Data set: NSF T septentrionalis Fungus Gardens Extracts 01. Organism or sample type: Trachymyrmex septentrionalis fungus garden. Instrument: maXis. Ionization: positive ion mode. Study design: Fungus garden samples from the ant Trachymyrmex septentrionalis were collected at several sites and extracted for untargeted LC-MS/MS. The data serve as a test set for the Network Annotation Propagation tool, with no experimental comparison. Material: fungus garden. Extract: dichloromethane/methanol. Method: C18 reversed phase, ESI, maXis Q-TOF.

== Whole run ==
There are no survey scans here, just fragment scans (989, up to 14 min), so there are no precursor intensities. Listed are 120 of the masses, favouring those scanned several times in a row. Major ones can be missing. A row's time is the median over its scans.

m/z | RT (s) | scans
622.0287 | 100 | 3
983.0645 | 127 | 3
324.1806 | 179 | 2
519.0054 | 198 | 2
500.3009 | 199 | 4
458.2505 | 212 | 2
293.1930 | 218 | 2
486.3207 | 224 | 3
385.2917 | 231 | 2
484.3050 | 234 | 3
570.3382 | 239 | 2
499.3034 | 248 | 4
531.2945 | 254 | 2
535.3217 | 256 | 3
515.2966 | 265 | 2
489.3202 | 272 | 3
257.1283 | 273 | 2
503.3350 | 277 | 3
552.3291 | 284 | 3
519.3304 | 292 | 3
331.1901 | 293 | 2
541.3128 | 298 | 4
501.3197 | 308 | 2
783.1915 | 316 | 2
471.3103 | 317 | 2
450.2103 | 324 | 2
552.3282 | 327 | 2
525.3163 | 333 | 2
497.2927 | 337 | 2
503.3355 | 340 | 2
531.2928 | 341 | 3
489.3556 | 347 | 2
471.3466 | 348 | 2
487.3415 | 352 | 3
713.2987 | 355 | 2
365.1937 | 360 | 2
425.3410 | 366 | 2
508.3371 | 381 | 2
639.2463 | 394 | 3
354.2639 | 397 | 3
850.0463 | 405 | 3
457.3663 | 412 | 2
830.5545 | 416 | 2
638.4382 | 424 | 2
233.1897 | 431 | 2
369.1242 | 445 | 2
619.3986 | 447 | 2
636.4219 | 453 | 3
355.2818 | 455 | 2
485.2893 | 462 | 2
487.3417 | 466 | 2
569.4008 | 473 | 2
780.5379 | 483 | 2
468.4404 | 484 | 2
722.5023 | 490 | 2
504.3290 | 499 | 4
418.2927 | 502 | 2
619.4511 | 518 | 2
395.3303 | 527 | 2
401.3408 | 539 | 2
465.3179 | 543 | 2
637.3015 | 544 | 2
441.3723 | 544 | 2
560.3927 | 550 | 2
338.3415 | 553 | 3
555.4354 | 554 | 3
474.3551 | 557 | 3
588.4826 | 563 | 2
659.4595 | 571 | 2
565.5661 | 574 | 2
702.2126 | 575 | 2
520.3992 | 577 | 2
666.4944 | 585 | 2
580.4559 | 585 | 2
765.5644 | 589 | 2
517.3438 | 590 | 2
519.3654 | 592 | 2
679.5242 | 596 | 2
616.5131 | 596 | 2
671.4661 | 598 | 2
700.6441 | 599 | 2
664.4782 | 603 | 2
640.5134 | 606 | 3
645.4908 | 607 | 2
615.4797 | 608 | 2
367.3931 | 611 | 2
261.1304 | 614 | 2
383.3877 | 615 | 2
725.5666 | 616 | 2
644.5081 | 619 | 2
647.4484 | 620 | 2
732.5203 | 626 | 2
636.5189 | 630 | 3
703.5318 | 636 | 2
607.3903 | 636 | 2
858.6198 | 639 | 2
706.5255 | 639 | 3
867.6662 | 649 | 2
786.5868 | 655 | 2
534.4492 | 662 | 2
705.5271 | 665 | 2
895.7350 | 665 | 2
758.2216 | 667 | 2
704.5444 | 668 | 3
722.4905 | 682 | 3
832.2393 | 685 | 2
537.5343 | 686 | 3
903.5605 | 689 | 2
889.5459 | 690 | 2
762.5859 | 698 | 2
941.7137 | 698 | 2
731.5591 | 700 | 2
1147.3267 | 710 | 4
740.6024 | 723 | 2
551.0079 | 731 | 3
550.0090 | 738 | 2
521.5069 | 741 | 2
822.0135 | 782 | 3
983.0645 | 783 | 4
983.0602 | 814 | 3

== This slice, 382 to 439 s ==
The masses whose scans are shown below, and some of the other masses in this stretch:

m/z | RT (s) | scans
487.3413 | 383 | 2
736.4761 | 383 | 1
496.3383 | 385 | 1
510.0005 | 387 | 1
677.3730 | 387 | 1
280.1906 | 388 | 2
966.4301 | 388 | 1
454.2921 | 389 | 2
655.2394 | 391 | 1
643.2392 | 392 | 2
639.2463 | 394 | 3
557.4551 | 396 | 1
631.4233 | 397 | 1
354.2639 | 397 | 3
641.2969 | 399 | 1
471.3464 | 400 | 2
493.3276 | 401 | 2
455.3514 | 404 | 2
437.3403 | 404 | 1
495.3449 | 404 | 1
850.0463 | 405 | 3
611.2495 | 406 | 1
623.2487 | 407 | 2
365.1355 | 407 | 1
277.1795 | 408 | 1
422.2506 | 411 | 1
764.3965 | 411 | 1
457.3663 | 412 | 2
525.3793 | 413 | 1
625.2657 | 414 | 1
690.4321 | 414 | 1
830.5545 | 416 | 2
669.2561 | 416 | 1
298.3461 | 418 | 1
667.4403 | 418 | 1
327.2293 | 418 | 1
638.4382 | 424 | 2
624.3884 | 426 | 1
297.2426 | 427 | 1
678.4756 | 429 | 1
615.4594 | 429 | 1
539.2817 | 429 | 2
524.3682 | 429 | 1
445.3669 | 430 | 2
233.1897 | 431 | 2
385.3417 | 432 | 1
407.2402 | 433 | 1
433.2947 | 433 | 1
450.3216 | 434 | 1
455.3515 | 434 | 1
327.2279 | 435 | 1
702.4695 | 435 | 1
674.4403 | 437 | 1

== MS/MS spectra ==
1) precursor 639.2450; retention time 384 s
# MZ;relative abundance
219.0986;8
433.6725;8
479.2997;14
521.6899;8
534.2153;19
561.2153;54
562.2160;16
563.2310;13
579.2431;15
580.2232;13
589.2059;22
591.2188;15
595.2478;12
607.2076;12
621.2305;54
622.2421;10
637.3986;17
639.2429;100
Ion formula C35H35N4O8+; adduct and structure open.

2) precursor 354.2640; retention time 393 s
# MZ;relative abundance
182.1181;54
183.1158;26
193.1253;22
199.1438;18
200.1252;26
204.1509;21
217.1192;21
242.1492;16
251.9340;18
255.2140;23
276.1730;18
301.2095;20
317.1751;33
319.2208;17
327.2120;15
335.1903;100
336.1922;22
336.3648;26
Best ion formula, uncertain: C20H36NO4+. Some main peaks are unassigned, so the spectrum may be mixed.

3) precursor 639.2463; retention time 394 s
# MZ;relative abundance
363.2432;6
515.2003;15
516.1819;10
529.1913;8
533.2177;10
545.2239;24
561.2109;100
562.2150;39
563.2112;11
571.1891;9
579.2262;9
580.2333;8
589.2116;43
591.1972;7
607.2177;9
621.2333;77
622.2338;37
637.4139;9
Best ion formula, uncertain: C35H35N4O8+. A better scan would help confirm this.
Assigned peaks: 516.1819 C33H26NO5+ loss of C2H9N3O3; 561.2109 C33H29N4O5+ loss of C2H6O3; 563.2112 C29H31N4O8+ loss of C6H4; 607.2177 C34H31N4O7+ loss of CH4O; 621.2333 C35H33N4O7+ loss of H2O

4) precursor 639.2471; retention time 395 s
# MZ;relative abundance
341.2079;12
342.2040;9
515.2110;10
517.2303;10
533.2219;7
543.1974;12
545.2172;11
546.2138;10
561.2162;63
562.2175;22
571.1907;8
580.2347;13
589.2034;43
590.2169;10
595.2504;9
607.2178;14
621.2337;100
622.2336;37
Best ion formula, uncertain: C35H35N4O8+. A better scan would help confirm this.

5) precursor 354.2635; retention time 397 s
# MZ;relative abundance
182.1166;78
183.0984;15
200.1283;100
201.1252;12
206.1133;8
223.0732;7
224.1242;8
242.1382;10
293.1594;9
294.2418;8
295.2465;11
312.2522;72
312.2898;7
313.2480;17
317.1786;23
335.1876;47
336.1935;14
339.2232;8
Ion formula C20H36NO4+; adduct and structure open. A better scan would help confirm this.
Assigned peaks: 182.1166 C10H16NO2+ loss of C10H20O2; 200.1283 C10H18NO3+ loss of C10H18O; 242.1382 C12H20NO4+ loss of C8H16; 294.2418 C18H32NO2+ loss of C2H4O2; 312.2522 C18H34NO3+ loss of C2H2O

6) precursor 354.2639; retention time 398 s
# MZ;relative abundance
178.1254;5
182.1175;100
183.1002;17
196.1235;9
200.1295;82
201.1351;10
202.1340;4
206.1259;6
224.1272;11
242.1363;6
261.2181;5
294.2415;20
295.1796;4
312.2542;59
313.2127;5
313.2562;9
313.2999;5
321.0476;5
Best ion formula, uncertain: C20H36NO4+. A better scan would help confirm this.
Assigned peaks: 182.1175 C10H16NO2+ loss of C10H20O2; 224.1272 C12H18NO3+ loss of C8H18O; 294.2415 C18H32NO2+ loss of C2H4O2; 312.2542 C18H34NO3+ loss of C2H2O

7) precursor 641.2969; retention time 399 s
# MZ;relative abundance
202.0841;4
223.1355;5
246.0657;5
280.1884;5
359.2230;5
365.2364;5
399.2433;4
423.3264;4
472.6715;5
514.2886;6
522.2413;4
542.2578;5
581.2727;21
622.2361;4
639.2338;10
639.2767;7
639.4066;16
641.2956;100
Best ion formula, uncertain: C36H41N4O7+. A better scan would help confirm this.
Assigned peaks: 223.1355 C16H17N+•; 246.0657 C15H8N3O+; 365.2364 C24H31NO2+•; 399.2433 C27H31N2O+; 581.2727 C34H37N4O5+ loss of C2H4O2; 641.2956 C36H41N4O7+ (precursor)
Possible structures for C36H40N4O7 [M+H]+ (probability): CCC1c2cc3[nH]c4c(c3C)C(=O)C(O)(C(=O)OC)c4c3nc(cc4[nH]c(cc(n2)C1C)c(C(C)=O)c4C)C(C)C3CCC(=O)OC: 0.14; CC(=O)OC(C)C1=C(C)c2cc3[nH]c(cc4[nH]c(cc5nc(cc1n2)C(C)=C5CCC(=O)O)c(CCC(=O)O)c4C)c(C)c3C(C)O: 0.12; CC(=O)OC(C)C1=C(C)c2cc3nc(cc4[nH]c(cc5[nH]c(cc1n2)c(C)c5C(C)O)c(C)c4CCC(=O)O)C(CCC(=O)O)=C3C: 0.09; something else: 0.65

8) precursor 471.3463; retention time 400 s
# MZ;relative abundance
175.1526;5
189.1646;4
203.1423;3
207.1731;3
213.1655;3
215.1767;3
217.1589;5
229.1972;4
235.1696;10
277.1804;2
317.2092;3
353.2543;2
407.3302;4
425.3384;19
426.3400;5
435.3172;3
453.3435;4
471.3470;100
Ion C30H47O4+, likely [M+H]+ of C30H46O4; structure open.

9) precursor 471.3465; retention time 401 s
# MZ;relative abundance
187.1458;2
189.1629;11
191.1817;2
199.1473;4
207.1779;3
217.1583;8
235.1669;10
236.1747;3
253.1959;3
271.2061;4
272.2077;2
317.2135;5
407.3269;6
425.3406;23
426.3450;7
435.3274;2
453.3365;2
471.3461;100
Ion formula C30H47O4+; adduct and structure open. A better scan would help confirm this.
Assigned peaks: 189.1629 C14H21+; 199.1473 C15H19+; 217.1583 C15H21O+; 253.1959 C19H25+; 271.2061 C19H27O+; 425.3406 C29H45O2+ loss of CH2O2; 435.3274 C30H43O2+ loss of 2 H2O; 453.3365 C30H45O3+ loss of H2O; 471.3461 C30H47O4+ (precursor)
Possible structures (probability): enoxolone, CC1(C(=O)O)CCC2(C)CCC3(C)C(=CC(=O)C4C5(C)CCC(O)C(C)(C)C5CCC43C)C2C1 as [M+H]+: 0.05; Obtusilin, CC1CCC2(C(=O)O)CCC3(C)C(=CC(=O)C4C5(C)CCC(O)C(C)(C)C5CCC43C)C2C1C as [M+H]+: 0.05; CC1CCC2(C(=O)O)CCC3(C)C(=CC4OCC56CCC(O)C(C)(C)C5CCC3(C)C46)C2C1C as [M+H]+: 0.03; Asiatic Acid, CC1CCC2(C(=O)O)CCC3(C)C(=CCC4C5(C)CC(O)C(O)C(C)(CO)C5CCC43C)C2C1C as [M+H-H2O]+: 0.03; something else: 0.84

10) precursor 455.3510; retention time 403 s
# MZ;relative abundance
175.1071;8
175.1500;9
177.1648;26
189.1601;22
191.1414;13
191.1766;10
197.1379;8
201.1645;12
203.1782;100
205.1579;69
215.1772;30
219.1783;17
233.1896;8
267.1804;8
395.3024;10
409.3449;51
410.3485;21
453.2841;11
Ion formula C30H47O3+; adduct and structure open.

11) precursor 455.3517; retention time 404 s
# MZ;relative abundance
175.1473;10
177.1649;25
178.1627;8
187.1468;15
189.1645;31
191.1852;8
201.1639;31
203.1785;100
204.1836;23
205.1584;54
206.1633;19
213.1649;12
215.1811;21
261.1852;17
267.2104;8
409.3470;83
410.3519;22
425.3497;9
Ion formula C30H47O3+; adduct and structure open. Likely class: Prenol lipids.
Assigned peaks: 175.1473 C13H19+; 189.1645 C14H21+; 201.1639 C15H21+; 203.1785 C15H23+; 205.1584 C14H21O+; 261.1852 C17H25O2+ loss of C13H22O; 267.2104 C20H27+ loss of C10H20O3; 409.3470 C29H45O+ loss of CH2O2

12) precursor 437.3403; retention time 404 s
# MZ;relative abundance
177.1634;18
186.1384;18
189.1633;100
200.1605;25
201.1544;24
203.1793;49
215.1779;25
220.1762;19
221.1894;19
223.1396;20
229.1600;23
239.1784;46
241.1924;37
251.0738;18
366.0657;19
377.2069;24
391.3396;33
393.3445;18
Ion formula C30H45O2+; adduct and structure open. Some main peaks are unassigned, so the spectrum may be mixed.

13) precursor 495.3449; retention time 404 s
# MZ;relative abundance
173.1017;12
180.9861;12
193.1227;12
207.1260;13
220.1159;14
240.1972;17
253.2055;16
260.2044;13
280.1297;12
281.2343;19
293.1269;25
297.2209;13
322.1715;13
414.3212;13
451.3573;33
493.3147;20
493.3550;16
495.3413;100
Best ion formula, uncertain: C30H48NaO4+. A better scan would help confirm this. Some main peaks are unassigned, so the spectrum may be mixed.

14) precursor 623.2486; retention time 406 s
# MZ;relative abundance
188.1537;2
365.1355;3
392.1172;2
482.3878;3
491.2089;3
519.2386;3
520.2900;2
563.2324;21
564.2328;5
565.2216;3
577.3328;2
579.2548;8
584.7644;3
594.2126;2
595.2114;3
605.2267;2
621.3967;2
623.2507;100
Ion formula C35H35N4O7+; adduct and structure open. A better scan would help confirm this.

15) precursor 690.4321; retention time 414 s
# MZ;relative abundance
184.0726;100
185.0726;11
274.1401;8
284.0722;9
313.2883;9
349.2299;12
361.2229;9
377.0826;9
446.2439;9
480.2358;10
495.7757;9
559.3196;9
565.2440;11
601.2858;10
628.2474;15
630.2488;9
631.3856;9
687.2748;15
A weak lead: PS 29:2, C35H64NO10P, [M+H]+.
Assigned peaks: 184.0726 C5H15NO4P+; 274.1401 C9H25NO6P+; 313.2883 C23H37+; 361.2229 C18H33O7+; 480.2358 C21H39NO9P+; 559.3196 C32H48O6P+

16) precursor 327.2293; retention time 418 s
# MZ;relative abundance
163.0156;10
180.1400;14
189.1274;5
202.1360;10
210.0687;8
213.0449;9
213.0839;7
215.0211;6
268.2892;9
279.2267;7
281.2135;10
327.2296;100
Best ion formula, uncertain: C15H36O5P+. Possibly formed in the source.

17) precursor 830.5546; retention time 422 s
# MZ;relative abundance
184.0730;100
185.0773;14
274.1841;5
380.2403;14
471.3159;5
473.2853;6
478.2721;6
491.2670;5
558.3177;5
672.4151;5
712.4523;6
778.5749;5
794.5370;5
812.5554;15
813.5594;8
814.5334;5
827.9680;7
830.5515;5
Best ion formula, uncertain: C44H81NO11P+.
Assigned peaks: 184.0730 C5H15NO4P+; 473.2853 C21H46O9P+; 558.3177 C28H49NO8P+; 712.4523 C38H67NO9P+ loss of C6H14O2; 830.5515 C44H81NO11P+ (precursor)

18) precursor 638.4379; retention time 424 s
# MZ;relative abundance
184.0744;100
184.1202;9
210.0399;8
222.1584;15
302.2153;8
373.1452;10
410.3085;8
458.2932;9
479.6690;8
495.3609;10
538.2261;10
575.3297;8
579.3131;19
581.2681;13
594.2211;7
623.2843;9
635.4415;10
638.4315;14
Best ion formula, uncertain: C32H65NO9P+. A better scan would help confirm this.

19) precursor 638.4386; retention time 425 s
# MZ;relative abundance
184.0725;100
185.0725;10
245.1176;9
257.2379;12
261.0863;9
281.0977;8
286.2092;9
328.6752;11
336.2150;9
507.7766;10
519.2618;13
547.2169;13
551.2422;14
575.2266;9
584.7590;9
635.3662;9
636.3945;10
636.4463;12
A weak lead: PS O-26:0, C32H64NO9P, [M+H]+.
Assigned peaks: 184.0725 C5H15NO4P+; 245.1176 C15H17O3+; 336.2150 C19H30NO4+

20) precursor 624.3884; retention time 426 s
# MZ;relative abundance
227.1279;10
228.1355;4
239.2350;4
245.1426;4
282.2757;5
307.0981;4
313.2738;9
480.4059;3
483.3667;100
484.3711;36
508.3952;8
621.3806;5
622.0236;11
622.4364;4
Best ion formula, uncertain: C30H59NO10P+. Likely class: Glycerophospholipids.
Assigned peaks: 227.1279 C12H19O4+; 313.2738 C19H37O3+; 483.3667 C28H51O6+ loss of C2H8NO4P

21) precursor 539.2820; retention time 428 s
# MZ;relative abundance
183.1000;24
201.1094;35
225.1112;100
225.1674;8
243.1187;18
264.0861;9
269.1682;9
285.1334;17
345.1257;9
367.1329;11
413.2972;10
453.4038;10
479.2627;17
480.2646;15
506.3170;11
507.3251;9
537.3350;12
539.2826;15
Best ion formula, uncertain: C26H44NaO10+. A better scan would help confirm this.
Assigned peaks: 201.1094 C8H18NaO4+; 225.1112 C12H17O4+; 285.1334 C14H21O6+; 539.2826 C26H44NaO10+ (precursor)

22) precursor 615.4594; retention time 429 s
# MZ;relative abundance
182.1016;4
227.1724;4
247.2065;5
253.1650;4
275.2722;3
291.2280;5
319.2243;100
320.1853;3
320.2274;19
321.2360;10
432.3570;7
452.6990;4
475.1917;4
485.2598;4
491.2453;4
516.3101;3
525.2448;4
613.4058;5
Best ion formula, uncertain: C36H64NaO6+.
Assigned peaks: 247.2065 C17H27O+; 291.2280 C17H32NaO2+; 319.2243 C18H32NaO3+

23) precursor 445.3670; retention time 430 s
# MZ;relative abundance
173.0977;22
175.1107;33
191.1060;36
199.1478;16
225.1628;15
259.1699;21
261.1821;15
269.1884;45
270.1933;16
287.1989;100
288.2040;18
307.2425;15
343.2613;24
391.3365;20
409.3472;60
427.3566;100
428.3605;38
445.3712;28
Ion C29H49O3+, likely [M+H]+ of C29H48O3; structure open. Likely class: Steroids and steroid derivatives.
Assigned peaks: 175.1107 C12H15O+; 191.1060 C12H15O2+; 199.1478 C15H19+; 225.1628 C17H21+; 259.1699 C17H23O2+ loss of C12H26O; 287.1989 C19H27O2+ loss of C10H22O; 343.2613 C23H35O2+ loss of C6H14O; 391.3365 C29H43+ loss of 3 H2O; 409.3472 C29H45O+ loss of 2 H2O; 427.3566 C29H47O2+ loss of H2O; 445.3712 C29H49O3+ (precursor)

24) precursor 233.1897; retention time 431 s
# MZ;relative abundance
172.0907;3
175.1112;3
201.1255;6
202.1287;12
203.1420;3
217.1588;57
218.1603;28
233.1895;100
Ion C16H25O+, likely [M+H]+ of C16H24O; structure open. A better scan would help confirm this.
Assigned peaks: 175.1112 C12H15O+ loss of C4H10; 203.1420 C14H19O+ loss of C2H6; 217.1588 C15H21O+ loss of CH4; 233.1895 C16H25O+ (precursor)

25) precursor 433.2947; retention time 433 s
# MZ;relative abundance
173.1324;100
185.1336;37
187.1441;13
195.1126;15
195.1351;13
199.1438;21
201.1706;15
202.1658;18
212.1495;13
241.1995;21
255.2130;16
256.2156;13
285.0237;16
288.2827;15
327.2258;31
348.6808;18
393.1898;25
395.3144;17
Best ion formula, uncertain: C26H41O5+. Some main peaks are unassigned, so the spectrum may be mixed.

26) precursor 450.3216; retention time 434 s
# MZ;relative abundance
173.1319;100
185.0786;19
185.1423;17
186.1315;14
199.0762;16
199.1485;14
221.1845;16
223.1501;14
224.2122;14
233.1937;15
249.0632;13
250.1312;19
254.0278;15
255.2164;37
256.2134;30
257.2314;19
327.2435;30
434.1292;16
Best ion formula, uncertain: C26H44NO5+.

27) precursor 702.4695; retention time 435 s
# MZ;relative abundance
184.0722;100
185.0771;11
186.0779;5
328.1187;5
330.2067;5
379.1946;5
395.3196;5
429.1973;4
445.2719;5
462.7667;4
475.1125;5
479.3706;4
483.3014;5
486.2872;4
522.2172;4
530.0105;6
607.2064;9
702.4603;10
Probably PS 31:1, C37H70NO10P, as [M+H-H2O]+.
Assigned peaks: 184.0722 C5H15NO4P+; 328.1187 C18H18NO5+; 330.2067 C20H28NO3+; 445.2719 C23H42O6P+; 479.3706 C29H51O5+

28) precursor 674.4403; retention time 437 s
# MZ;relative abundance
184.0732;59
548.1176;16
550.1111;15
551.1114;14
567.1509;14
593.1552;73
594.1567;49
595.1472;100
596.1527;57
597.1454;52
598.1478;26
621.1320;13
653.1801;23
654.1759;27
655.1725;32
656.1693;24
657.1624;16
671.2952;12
Best ion formula, uncertain: C35H65NO9P+. A better scan would help confirm this. Some main peaks are unassigned, so the spectrum may be mixed.

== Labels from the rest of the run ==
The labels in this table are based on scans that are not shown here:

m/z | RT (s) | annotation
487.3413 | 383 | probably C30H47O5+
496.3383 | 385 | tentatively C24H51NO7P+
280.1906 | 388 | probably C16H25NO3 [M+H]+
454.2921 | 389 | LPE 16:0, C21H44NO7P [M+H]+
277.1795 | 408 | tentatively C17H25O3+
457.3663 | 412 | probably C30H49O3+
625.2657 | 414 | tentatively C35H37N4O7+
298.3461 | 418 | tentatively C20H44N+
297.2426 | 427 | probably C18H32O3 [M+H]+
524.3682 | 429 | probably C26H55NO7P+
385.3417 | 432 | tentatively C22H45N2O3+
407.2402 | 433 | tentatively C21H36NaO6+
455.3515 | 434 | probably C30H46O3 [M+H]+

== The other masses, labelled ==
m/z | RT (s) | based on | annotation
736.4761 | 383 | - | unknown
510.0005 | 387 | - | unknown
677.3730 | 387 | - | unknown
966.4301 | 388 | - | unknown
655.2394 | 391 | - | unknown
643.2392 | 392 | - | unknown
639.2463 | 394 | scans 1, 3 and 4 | probably C35H35N4O8+
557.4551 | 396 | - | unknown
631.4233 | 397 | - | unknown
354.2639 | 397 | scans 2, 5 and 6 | tentatively C20H36NO4+ (the spectrum may be mixed)
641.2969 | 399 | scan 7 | tentatively C36H41N4O7+
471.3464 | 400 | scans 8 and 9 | probably C30H46O4 [M+H]+
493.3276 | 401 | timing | probably [M+Na]+ of the molecule that gives 471.3464 (C30H46O4)
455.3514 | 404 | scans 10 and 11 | probably C30H47O3+
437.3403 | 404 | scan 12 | probably C30H45O2+ (the spectrum may be mixed)
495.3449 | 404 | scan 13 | tentatively C30H48NaO4+ (the spectrum may be mixed)
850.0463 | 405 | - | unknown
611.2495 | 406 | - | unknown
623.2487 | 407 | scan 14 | probably C35H35N4O7+
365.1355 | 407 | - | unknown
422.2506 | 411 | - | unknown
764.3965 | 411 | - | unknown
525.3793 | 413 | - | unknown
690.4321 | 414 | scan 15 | tentatively PS 29:2, C35H64NO10P [M+H]+
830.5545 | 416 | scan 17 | tentatively C44H81NO11P+
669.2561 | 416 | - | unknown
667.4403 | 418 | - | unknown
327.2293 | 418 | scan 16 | tentatively C15H36O5P+
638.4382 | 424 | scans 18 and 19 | tentatively PS O-26:0, C32H64NO9P [M+H]+
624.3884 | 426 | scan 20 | tentatively C30H59NO10P+
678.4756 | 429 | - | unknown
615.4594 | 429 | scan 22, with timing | probably [2M+Na]+ of the molecule that gives 297.2426 (C18H32O3)
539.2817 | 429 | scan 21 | tentatively C26H44NaO10+
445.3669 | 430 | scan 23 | probably C29H48O3 [M+H]+
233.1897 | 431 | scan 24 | probably C16H24O [M+H]+
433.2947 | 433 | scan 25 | tentatively C26H41O5+ (the spectrum may be mixed)
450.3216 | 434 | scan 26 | tentatively C26H44NO5+
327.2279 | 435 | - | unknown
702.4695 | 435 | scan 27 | likely PS 31:1, C37H70NO10P [M+H-H2O]+
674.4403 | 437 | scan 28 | tentatively C35H65NO9P+ (the spectrum may be mixed)

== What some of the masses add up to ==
- At 400 s, 2 masses probably come from one molecule, C30H46O4: 471.3464 [M+H]+ and 493.3276 [M+Na]+.
- At 427 s, 2 masses probably come from one molecule, C18H32O3: 297.2426 [M+H]+ and 615.4594 [2M+Na]+.